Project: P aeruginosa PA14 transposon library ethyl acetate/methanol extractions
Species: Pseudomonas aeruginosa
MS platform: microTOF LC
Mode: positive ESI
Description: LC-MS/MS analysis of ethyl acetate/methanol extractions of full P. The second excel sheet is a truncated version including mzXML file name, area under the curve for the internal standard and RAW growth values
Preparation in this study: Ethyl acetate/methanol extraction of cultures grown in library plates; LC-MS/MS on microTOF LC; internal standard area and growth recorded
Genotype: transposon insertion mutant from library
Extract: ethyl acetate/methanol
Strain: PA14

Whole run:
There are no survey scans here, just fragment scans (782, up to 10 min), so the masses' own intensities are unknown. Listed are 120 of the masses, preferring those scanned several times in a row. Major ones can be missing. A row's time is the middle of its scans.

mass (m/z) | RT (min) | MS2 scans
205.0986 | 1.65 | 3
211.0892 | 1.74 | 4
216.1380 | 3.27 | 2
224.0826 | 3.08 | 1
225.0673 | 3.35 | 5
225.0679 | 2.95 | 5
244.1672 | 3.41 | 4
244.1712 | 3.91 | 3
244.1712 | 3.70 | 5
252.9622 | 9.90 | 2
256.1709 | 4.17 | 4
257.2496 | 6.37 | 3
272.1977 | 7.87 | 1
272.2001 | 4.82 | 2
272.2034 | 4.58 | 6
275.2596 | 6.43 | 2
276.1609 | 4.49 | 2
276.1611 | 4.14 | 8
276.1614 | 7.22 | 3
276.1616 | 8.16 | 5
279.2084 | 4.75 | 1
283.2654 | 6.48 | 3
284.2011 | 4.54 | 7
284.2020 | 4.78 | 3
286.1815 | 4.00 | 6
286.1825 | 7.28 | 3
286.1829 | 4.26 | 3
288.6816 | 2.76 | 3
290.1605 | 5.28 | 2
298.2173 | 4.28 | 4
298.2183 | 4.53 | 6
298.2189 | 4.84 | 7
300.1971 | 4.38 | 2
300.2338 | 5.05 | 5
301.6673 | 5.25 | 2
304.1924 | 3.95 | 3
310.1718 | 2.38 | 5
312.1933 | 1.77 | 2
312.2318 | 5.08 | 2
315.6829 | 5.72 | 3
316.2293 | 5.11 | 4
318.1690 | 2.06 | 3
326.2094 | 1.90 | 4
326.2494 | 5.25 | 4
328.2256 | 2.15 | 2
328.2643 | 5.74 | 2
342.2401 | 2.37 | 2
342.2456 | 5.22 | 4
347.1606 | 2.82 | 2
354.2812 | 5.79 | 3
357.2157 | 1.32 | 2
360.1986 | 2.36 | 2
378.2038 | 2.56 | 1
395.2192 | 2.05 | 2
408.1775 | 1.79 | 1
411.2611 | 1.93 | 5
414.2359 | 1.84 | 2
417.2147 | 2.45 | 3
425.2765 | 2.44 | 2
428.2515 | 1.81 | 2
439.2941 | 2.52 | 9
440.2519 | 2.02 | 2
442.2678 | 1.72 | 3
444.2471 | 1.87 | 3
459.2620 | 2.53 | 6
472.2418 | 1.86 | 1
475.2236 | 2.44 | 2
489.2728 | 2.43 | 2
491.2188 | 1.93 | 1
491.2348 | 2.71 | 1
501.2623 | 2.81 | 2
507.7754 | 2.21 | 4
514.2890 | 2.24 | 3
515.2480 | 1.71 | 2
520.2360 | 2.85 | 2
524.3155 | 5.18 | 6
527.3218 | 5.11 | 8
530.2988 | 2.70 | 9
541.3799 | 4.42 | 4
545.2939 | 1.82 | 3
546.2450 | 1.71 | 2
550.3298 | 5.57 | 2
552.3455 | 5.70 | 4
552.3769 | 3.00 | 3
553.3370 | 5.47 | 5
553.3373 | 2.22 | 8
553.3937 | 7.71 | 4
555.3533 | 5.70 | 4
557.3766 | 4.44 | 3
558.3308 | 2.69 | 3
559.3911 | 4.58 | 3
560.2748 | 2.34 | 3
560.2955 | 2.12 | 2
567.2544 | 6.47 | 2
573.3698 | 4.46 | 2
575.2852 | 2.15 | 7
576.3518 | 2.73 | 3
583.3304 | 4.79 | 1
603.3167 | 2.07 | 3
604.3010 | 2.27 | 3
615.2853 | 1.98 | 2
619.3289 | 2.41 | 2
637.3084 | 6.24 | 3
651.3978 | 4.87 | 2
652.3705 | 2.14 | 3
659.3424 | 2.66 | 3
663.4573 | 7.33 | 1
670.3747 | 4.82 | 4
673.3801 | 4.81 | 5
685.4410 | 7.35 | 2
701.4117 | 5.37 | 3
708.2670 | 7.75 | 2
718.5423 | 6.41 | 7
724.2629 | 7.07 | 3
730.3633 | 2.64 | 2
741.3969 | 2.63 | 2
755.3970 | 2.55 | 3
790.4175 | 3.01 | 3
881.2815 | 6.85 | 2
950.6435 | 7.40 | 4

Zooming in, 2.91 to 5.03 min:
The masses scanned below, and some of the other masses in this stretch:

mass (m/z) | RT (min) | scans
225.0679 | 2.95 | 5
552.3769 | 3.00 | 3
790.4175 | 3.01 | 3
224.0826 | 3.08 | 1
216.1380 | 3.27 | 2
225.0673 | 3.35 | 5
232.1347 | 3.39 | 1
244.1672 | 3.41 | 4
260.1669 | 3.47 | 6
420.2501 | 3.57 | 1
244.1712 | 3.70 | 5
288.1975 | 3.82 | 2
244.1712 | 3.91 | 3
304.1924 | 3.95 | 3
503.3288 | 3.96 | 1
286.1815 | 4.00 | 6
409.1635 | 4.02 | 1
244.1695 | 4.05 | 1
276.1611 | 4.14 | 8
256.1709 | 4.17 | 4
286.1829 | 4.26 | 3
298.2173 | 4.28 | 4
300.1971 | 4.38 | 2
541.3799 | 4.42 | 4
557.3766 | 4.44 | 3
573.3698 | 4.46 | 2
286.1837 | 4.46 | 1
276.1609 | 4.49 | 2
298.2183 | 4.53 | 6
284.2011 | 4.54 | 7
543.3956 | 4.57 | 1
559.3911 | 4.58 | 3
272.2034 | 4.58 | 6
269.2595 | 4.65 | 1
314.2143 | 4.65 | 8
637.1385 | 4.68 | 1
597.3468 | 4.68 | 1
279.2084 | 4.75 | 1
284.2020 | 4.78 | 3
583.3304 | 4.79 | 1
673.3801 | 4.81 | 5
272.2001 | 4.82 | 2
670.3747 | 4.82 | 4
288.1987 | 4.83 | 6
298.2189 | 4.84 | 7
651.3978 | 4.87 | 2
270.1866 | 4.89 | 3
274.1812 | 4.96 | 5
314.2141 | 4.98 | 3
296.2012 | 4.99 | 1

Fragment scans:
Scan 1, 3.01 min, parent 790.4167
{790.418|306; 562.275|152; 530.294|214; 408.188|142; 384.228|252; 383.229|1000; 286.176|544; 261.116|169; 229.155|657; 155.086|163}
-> Tentatively CCC(C)C(NC(=O)C1CCCN1C(=O)CNC(=O)C1CCCN1C(=O)C(Cc1ccccc1)NC(=O)C1CCCN1C(=O)C(N)Cc1ccc(O)cc1)C(=O)O or a related isomer (C41H55N7O9, [M+H]+). Confidence 0.66.
Annotated peaks:
m/z 155.086 C12H11+
m/z 229.155 C11H21N2O3+
m/z 790.418 C41H56N7O9+ precursor

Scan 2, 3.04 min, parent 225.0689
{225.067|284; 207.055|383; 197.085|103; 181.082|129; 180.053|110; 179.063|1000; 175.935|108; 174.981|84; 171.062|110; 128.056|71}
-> The ion is C13H9N2O2+. A better scan would help confirm this.

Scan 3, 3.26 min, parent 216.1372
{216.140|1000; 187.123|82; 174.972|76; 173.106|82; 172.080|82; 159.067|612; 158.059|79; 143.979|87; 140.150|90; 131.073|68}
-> Tentatively 4-pentyl-1H-quinolin-2-one, CCCCCc1cc(=O)[nH]c2ccccc12 or a related isomer (C14H17NO, [M+H]+). A better scan would help confirm this. Confidence 0.51.
Annotated peaks:
m/z 158.059 C10H8NO+ loss of C4H10
m/z 216.140 C14H18NO+ precursor

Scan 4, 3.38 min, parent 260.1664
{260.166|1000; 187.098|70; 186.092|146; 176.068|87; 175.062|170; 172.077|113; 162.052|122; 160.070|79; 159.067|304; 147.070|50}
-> Likely calcium adduct ion: CaC15H26N+. Confidence 0.70.

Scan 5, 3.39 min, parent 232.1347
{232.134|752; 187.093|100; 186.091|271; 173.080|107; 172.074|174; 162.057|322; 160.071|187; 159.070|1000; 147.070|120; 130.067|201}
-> Ion formula probably C14H18NO2+.

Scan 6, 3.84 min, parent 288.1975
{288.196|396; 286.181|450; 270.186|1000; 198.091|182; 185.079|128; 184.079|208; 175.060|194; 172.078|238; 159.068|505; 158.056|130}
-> Ion formula probably C18H26NO2+. A better scan would help confirm this. Confidence 0.72.
Annotated peaks:
m/z 172.078 C11H10NO+ loss of C7H16O
m/z 270.186 C18H24NO+ loss of H2O
m/z 288.196 C18H26NO2+ precursor

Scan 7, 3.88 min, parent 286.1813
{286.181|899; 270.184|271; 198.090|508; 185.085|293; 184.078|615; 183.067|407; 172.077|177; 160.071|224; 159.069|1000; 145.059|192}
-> Ion C18H24NO2+, likely [M+H]+ of C18H23NO2; structure open. Confidence 0.84.
Ranked candidates for C18H23NO2 [M+H]+:
CCCCCC=CCc1c(C)c(O)c2ccccc2[n+]1[O-], p=0.38
1-hydroxy-2-(non-1-en-1-yl)quinolin-4-one, CCCCCCCC=Cc1cc(=O)c2ccccc2n1O, p=0.03
something else, p=0.59
Annotated peaks:
m/z 172.077 C11H10NO+ loss of C7H14O
m/z 184.078 C12H10NO+ loss of C6H14O
m/z 198.090 C13H12NO+ loss of C5H12O
m/z 286.181 C18H24NO2+ precursor

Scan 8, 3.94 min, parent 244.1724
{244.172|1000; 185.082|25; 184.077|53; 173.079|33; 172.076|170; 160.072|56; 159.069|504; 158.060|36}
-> Likely HHQ, CCCCCCCc1cc(=O)c2ccccc2[nH]1 (C16H21NO, [M+H]+). Confidence 0.83. Likely class: Quinolines and derivatives. A better scan would help confirm this.
Ranked candidates for C16H21NO [M+H]+:
HHQ, CCCCCCCc1cc(=O)c2ccccc2[nH]1, p=0.83
something else, p=0.17
Annotated peaks:
m/z 158.060 C10H8NO+ (piece *Cc1cc(=O)c2ccccc2[nH]1)
m/z 172.076 C11H10NO+ (piece *CCc1cc(=O)c2ccccc2[nH]1)
m/z 244.172 C16H22NO+ precursor

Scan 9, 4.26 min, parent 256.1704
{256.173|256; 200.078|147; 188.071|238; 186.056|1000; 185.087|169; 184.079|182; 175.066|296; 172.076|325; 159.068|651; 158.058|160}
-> Likely calcium adduct ion: CaC13H28O2+. Confidence 0.89.

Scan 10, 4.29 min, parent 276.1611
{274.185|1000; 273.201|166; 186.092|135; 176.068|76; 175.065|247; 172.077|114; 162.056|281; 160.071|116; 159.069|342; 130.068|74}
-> Ion formula probably C16H22NO3+. A better scan would help confirm this.

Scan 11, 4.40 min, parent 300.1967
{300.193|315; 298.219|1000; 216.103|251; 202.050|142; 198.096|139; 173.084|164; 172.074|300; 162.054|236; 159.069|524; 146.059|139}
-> Ion formula probably C19H26NO2+. Confidence 0.89.
Ranked candidates for C19H25NO2 [M+H]+:
1-hydroxy-3-methyl-2-[(E)-non-2-enyl]quinolin-4-one, CCCCCCC=CCc1c(C)c(=O)c2ccccc2n1O, p=0.10
CCCCCC(O)C1CCc2cc(=O)c3ccccc3n2C1, p=0.06
something else, p=0.84
Annotated peaks:
m/z 146.059 C9H8NO+ loss of C10H18O
m/z 162.054 C9H8NO2+ loss of C10H18
m/z 172.074 C11H10NO+ loss of C8H16O
m/z 216.103 C13H14NO2+ loss of C6H12
m/z 300.193 C19H26NO2+ precursor

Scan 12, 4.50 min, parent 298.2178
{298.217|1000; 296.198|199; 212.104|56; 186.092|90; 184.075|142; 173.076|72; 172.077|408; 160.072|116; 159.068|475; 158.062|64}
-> Ion C20H28NO+, likely [M+H]+ of C20H27NO; structure open. Confidence 0.94. Likely class: Quinolines and derivatives.
Annotated peaks:
m/z 158.062 C10H8NO+ loss of C10H20
m/z 172.077 C11H10NO+ loss of C9H18
m/z 184.075 C12H10NO+ loss of C8H18
m/z 186.092 C12H12NO+ loss of C8H16
m/z 298.217 C20H28NO+ precursor

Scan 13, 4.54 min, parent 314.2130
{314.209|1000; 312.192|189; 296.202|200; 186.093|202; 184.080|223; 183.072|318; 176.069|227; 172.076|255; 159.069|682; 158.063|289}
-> Ion C20H28NO2+, likely [M+H]+ of C20H27NO2; structure open.

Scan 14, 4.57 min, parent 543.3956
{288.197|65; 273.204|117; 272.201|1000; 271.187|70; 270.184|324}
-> Ion formula probably C36H51N2O2+. Confidence 0.82.
Annotated peaks:
m/z 270.184 C18H24NO+
m/z 272.201 C18H26NO+
m/z 288.197 C18H26NO2+

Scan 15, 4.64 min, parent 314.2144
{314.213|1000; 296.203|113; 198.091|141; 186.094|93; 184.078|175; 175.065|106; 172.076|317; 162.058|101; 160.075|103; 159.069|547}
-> Ion C20H28NO2+, likely [M+H]+ of C20H27NO2; structure open. Confidence 0.76.
Annotated peaks:
m/z 160.075 C10H10NO+ loss of C10H18O
m/z 172.076 C11H10NO+ loss of C9H18O
m/z 198.091 C13H12NO+ loss of C7H16O
m/z 296.203 C20H26NO+ loss of H2O
m/z 314.213 C20H28NO2+ precursor

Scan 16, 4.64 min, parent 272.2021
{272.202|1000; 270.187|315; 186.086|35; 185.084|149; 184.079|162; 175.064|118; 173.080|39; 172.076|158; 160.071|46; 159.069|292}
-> Ion formula probably C18H26NO+. A better scan would help confirm this.

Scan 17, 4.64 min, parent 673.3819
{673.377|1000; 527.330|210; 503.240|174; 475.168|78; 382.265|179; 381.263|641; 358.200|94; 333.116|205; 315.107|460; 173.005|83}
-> Ion C32H58NaO13+, likely [M+Na]+ of C32H58O13; structure open. A better scan would help confirm this. Confidence 0.76.
Ranked candidates for C32H58O13 [M+Na]+:
Rha-Rha-C10-C10, CCCCCCCC(CC(=O)O)OC(=O)CC(CCCCCCC)OC1OC(C)C(O)C(O)C1OC1OC(C)C(O)C(O)C1O, p=0.47
CCCCCCCC(CC(=O)O)OC(=O)CC(CCCCCCC)OC1OC(C)C(O)C(OC2OC(C)C(O)C(O)C2O)C1O, p=0.04
CCCCCCCC(CC(=O)O)OC(=O)CC(CCCCCCC)OC1(OC2OC(C)C(O)C(O)C2O)COC(C)C(O)C1O, p=0.04
CCCCCC(C)C(CC(=O)O)OC(=O)CC(OC1OC(C)C(O)C(O)C1OC1OC(C)C(O)C(O)C1O)C(C)CCCCC, p=0.03
something else, p=0.42
Annotated peaks:
m/z 173.005 C4H6NaO6+
m/z 503.240 C22H40NaO11+ loss of C10H18O2
m/z 673.377 C32H58NaO13+ precursor

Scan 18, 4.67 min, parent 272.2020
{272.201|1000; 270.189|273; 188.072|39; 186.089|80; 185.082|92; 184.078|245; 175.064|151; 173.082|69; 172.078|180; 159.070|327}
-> Ion formula probably C18H26NO+. A better scan would help confirm this. Much of the strong signal is not assigned to this ion.

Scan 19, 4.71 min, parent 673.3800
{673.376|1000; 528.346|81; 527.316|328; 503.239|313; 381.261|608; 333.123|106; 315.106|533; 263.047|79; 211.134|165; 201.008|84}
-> Ion formula probably C32H58NaO13+. Confidence 0.58.
Ranked candidates for C32H58O13 [M+Na]+:
Rha-Rha-C10-C10, CCCCCCCC(CC(=O)O)OC(=O)CC(CCCCCCC)OC1OC(C)C(O)C(O)C1OC1OC(C)C(O)C(O)C1O, p=0.38
CCCCCCCC(CC(=O)O)OC(=O)CC(CCCCCCC)OC1(OC2OC(C)C(O)C(O)C2O)COC(C)C(O)C1O, p=0.06
something else, p=0.56
Annotated peaks:
m/z 211.134 C12H19O3+
m/z 527.316 C26H48NaO9+ loss of C6H10O4
m/z 673.376 C32H58NaO13+ precursor

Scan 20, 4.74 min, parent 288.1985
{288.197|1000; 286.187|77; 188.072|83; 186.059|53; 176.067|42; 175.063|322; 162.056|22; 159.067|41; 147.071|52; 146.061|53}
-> Likely magnesium adduct ion: MgC14H29N2ONa+. Confidence 0.58.

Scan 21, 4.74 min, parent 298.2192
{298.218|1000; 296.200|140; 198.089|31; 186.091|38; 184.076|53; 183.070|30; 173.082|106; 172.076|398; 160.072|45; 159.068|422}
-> Tentatively CCCCCCCCC=CCc1cc(=O)c2ccccc2[nH]1 or a related isomer (C20H27NO, [M+H]+). Confidence 0.52. Likely class: Quinolines and derivatives.
Annotated peaks:
m/z 172.076 C11H10NO+ loss of C9H18
m/z 184.076 C12H10NO+ loss of C8H18
m/z 186.091 C12H12NO+ loss of C8H16
m/z 198.089 C13H12NO+ loss of C7H16
m/z 298.218 C20H28NO+ precursor

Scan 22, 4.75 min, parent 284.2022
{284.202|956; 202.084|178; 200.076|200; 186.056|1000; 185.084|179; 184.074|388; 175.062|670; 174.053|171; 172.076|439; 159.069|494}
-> Likely calcium adduct ion: CaC13H30N3O+. Confidence 0.91.

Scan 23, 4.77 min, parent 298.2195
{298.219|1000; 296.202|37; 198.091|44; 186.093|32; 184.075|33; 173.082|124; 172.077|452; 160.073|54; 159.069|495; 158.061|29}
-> Tentatively CCCCCCCCC=CCc1cc(=O)c2ccccc2[nH]1 or a related isomer (C20H27NO, [M+H]+). Confidence 0.53. Likely class: Quinolines and derivatives.
Annotated peaks:
m/z 158.061 C10H8NO+ loss of C10H20
m/z 172.077 C11H10NO+ loss of C9H18
m/z 184.075 C12H10NO+ loss of C8H18
m/z 186.093 C12H12NO+ loss of C8H16
m/z 198.091 C13H12NO+ loss of C7H16
m/z 298.219 C20H28NO+ precursor

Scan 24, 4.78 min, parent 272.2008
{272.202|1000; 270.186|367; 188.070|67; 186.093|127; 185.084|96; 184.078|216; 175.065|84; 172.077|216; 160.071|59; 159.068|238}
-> Ion formula probably C18H26NO+. A better scan would help confirm this.

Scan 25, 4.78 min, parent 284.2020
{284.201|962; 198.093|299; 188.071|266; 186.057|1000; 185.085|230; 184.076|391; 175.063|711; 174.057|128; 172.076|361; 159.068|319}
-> Likely calcium adduct ion: CaC13H30N3O+. Confidence 0.91.

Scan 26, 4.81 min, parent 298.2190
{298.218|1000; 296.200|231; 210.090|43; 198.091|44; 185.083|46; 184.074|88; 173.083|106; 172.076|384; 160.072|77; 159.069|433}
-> Tentatively CCCCCCCCC=CCc1cc(=O)c2ccccc2[nH]1 or a related isomer (C20H27NO, [M+H]+). Confidence 0.51.
Annotated peaks:
m/z 172.076 C11H10NO+ loss of C9H18
m/z 198.091 C13H12NO+ loss of C7H16
m/z 298.218 C20H28NO+ precursor

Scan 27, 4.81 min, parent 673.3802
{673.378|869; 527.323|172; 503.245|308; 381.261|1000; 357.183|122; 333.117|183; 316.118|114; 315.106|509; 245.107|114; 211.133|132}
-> Ion formula probably C32H58NaO13+. Confidence 0.58.
Ranked candidates for C32H58O13 [M+Na]+:
Rha-Rha-C10-C10, CCCCCCCC(CC(=O)O)OC(=O)CC(CCCCCCC)OC1OC(C)C(O)C(O)C1OC1OC(C)C(O)C(O)C1O, p=0.38
CCCCCCCC(CC(=O)O)OC(=O)CC(CCCCCCC)OC1OC(C)C(O)C(OC2OC(C)C(O)C(O)C2O)C1O, p=0.05
CCCCCC(C)C(CC(=O)O)OC(=O)CC(OC1OC(C)C(O)C(O)C1OC1OC(C)C(O)C(O)C1O)C(C)CCCCC, p=0.04
something else, p=0.53
Annotated peaks:
m/z 211.133 C12H19O3+
m/z 673.378 C32H58NaO13+ precursor

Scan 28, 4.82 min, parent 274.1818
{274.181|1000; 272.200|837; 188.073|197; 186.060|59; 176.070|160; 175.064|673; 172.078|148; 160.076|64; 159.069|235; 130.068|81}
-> Ion C17H24NO2+, likely [M+H]+ of C17H23NO2; structure open.

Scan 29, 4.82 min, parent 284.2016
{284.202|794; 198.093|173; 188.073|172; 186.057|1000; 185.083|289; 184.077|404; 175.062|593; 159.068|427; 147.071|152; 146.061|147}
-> Likely calcium adduct ion: CaC13H30N3O+. Confidence 0.91.

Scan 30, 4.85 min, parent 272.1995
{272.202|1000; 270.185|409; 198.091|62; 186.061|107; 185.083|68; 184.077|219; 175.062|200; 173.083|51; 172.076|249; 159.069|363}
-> Ion C18H26NO+, likely [M+H]+ of C18H25NO; structure open.

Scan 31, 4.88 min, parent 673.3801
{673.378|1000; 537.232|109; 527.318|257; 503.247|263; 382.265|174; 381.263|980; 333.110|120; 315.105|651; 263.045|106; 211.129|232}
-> Tentatively Rha-Rha-C10-C10, CCCCCCCC(CC(=O)O)OC(=O)CC(CCCCCCC)OC1OC(C)C(O)C(O)C1OC1OC(C)C(O)C(O)C1O or a related isomer (C32H58O13, [M+Na]+). Confidence 0.63. Likely class: Fatty Acyls.
Annotated peaks:
m/z 211.129 C10H20NaO3+
m/z 527.318 C26H48NaO9+ loss of C6H10O4
m/z 673.378 C32H58NaO13+ precursor

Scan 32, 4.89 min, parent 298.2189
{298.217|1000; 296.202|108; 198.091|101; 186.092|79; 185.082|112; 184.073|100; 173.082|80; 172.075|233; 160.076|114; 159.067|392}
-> Tentatively CCCCCCCCC=CCc1cc(=O)c2ccccc2[nH]1 or a related isomer (C20H27NO, [M+H]+). Confidence 0.64. Likely class: Quinolines and derivatives.
Ranked candidates for C20H27NO [M+H]+:
CCCCCCCCC=CCc1cc(=O)c2ccccc2[nH]1, p=0.50
2-[(E)-dec-1-enyl]-1-methylquinolin-4-one, CCCCCCCCC=Cc1cc(=O)c2ccccc2n1C, p=0.06
2-octyl-1-prop-1-enylquinolin-4-one, CC=Cn1c(CCCCCCCC)cc(=O)c2ccccc21, p=0.04
something else, p=0.40
Annotated peaks:
m/z 160.076 C10H10NO+ loss of C10H18
m/z 172.075 C11H10NO+ loss of C9H18
m/z 186.092 C12H12NO+ loss of C8H16
m/z 198.091 C13H12NO+ loss of C7H16
m/z 298.217 C20H28NO+ precursor

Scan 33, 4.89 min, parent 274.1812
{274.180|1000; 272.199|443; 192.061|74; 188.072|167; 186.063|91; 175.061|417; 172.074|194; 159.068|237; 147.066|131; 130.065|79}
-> Ion C17H24NO2+, likely [M+H]+ of C17H23NO2; structure open.

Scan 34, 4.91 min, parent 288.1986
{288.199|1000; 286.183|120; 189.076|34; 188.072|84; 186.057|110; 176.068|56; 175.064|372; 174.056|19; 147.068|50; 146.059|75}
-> Likely magnesium adduct ion: MgC14H29N2ONa+. Confidence 0.58.

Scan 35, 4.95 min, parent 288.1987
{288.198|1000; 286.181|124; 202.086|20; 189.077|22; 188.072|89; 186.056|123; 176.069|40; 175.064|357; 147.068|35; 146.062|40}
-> Likely calcium adduct ion: CaC17H30N+. Confidence 0.56.

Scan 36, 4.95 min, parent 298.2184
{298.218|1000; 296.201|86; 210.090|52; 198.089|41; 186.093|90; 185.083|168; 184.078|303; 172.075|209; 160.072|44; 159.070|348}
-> Ion C20H28NO+, likely [M+H]+ of C20H27NO; structure open. Confidence 0.95. Likely class: Quinolines and derivatives.
Ranked candidates for C20H27NO [M+H]+:
2-[(E)-undec-1-enyl]-1H-quinolin-4-one, CCCCCCCCCC=Cc1cc(O)c2ccccc2n1, p=0.48
2-octyl-1-prop-1-enylquinolin-4-one, CC=Cn1c(CCCCCCCC)cc(=O)c2ccccc21, p=0.03
something else, p=0.49
Annotated peaks:
m/z 172.075 C11H10NO+ loss of C9H18
m/z 184.078 C12H10NO+ loss of C8H18
m/z 186.093 C12H12NO+ loss of C8H16
m/z 198.089 C13H12NO+ loss of C7H16
m/z 298.218 C20H28NO+ precursor

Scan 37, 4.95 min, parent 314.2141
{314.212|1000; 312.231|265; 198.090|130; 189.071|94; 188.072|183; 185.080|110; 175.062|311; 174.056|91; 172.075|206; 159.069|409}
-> Ion formula probably C20H28NO2+. Confidence 0.74.
Ranked candidates for C20H27NO2 [M+H]+:
1-hydroxy-2-[(Z)-undec-4-enyl]quinolin-4-one, CCCCCCC=CCCCc1cc(=O)c2ccccc2n1O, p=0.07
1-methoxy-3-methyl-2-[(E)-non-2-enyl]quinolin-4-one, CCCCCCC=CCc1c(C)c(=O)c2ccccc2n1OC, p=0.05
something else, p=0.88
Annotated peaks:
m/z 172.075 C11H10NO+ loss of C9H18O
m/z 174.056 C10H8NO2+ loss of C10H20
m/z 188.072 C11H10NO2+ loss of C9H18
m/z 198.090 C13H12NO+ loss of C7H16O
m/z 314.212 C20H28NO2+ precursor

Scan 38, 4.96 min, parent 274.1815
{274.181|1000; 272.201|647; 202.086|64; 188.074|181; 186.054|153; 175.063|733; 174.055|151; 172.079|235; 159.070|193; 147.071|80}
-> Ion formula probably C17H24NO2+. A better scan would help confirm this.

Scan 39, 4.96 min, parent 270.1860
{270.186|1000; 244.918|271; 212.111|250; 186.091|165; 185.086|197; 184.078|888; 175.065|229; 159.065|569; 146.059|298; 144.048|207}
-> Ion C18H24NO+, likely [M+H]+ of C18H23NO; structure open.

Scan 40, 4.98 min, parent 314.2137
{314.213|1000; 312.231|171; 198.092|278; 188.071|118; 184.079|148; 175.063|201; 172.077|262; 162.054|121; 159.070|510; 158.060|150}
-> Ion formula probably C20H28NO2+. Confidence 0.74.
Ranked candidates for C20H27NO2 [M+H]+:
1-hydroxy-2-[(Z)-undec-4-enyl]quinolin-4-one, CCCCCCC=CCCCc1cc(=O)c2ccccc2n1O, p=0.07
1-methoxy-3-methyl-2-[(E)-non-2-enyl]quinolin-4-one, CCCCCCC=CCc1c(C)c(=O)c2ccccc2n1OC, p=0.05
something else, p=0.88
Annotated peaks:
m/z 158.060 C10H8NO+ loss of C10H20O
m/z 162.054 C9H8NO2+ loss of C11H20
m/z 172.077 C11H10NO+ loss of C9H18O
m/z 188.071 C11H10NO2+ loss of C9H18
m/z 198.092 C13H12NO+ loss of C7H16O
m/z 314.213 C20H28NO2+ precursor

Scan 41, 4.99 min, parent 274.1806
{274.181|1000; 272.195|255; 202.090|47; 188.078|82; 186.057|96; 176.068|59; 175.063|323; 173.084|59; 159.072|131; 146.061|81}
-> Ion C17H24NO2+, likely [M+H]+ of C17H23NO2; structure open.

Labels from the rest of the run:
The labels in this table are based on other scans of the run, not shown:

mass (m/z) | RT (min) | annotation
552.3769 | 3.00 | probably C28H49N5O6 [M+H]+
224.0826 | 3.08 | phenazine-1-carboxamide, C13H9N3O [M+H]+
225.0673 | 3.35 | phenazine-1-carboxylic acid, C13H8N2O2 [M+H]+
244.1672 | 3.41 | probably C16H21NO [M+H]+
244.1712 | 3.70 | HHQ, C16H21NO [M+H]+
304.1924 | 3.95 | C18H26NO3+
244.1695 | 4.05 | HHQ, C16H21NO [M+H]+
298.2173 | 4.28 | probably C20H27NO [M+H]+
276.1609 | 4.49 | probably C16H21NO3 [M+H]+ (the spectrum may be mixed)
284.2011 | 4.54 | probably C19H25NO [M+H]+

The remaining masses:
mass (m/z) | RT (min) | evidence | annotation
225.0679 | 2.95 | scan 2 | probably C13H9N2O2+
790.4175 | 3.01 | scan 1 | tentatively CCC(C)C(NC(=O)C1CCCN1C(=O)CNC(=O)C1CCCN1C(=O)C(Cc1ccccc1)NC(=O)C1CCCN1C(=O)C(N)Cc1ccc(O)cc1)C(=O)O or an isomer, C41H55N7O9 [M+H]+
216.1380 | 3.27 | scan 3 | tentatively 4-pentyl-1H-quinolin-2-one or an isomer, C14H17NO [M+H]+
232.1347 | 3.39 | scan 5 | tentatively C14H18NO2+
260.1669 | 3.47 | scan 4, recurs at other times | probably a calcium adduct ion (perhaps background, or a peak's tail)
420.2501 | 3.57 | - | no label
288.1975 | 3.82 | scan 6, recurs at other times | tentatively C18H26NO2+ (perhaps background, or a peak's tail)
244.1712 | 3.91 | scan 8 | likely HHQ, C16H21NO [M+H]+
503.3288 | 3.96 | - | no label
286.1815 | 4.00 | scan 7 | probably C18H23NO2 [M+H]+
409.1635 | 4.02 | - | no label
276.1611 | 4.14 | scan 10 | tentatively C16H22NO3+
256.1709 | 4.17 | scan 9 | probably a calcium adduct ion
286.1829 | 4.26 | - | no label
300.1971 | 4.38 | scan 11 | tentatively C19H26NO2+
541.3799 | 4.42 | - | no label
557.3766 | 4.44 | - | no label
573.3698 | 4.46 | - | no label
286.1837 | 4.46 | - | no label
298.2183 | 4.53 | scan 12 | probably C20H27NO [M+H]+
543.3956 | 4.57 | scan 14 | tentatively C36H51N2O2+
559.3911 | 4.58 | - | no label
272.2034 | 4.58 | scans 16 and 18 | tentatively C18H26NO+
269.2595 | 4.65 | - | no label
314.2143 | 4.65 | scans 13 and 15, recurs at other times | probably C20H27NO2 [M+H]+ (perhaps background, or a peak's tail)
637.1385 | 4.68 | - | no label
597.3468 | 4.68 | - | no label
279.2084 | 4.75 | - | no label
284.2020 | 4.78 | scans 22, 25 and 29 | probably a calcium adduct ion
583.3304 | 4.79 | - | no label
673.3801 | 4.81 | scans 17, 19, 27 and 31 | tentatively Rha-Rha-C10-C10 or an isomer, C32H58O13 [M+Na]+
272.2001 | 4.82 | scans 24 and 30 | probably C18H25NO [M+H]+
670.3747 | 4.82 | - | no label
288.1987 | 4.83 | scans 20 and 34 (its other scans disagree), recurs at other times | probably a magnesium adduct ion (perhaps background, or a peak's tail)
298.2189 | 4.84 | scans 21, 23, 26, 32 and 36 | tentatively CCCCCCCCC=CCc1cc(=O)c2ccccc2[nH]1 or an isomer, C20H27NO [M+H]+
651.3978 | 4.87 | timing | probably [M+H]+ of the molecule that gives 673.3801 (tentatively Rha-Rha-C10-C10 or an isomer)
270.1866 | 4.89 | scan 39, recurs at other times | probably C18H23NO [M+H]+ (perhaps background, or a peak's tail)
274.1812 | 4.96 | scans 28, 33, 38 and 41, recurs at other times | probably C17H23NO2 [M+H]+ (perhaps background, or a peak's tail)
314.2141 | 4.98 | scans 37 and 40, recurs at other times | tentatively C20H28NO2+ (perhaps background, or a peak's tail)
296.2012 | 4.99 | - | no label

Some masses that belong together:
- At 4.81 min, 2 masses probably come from one molecule, tentatively Rha-Rha-C10-C10 or an isomer (C32H58O13): 673.3801 [M+Na]+ and 651.3978 [M+H]+.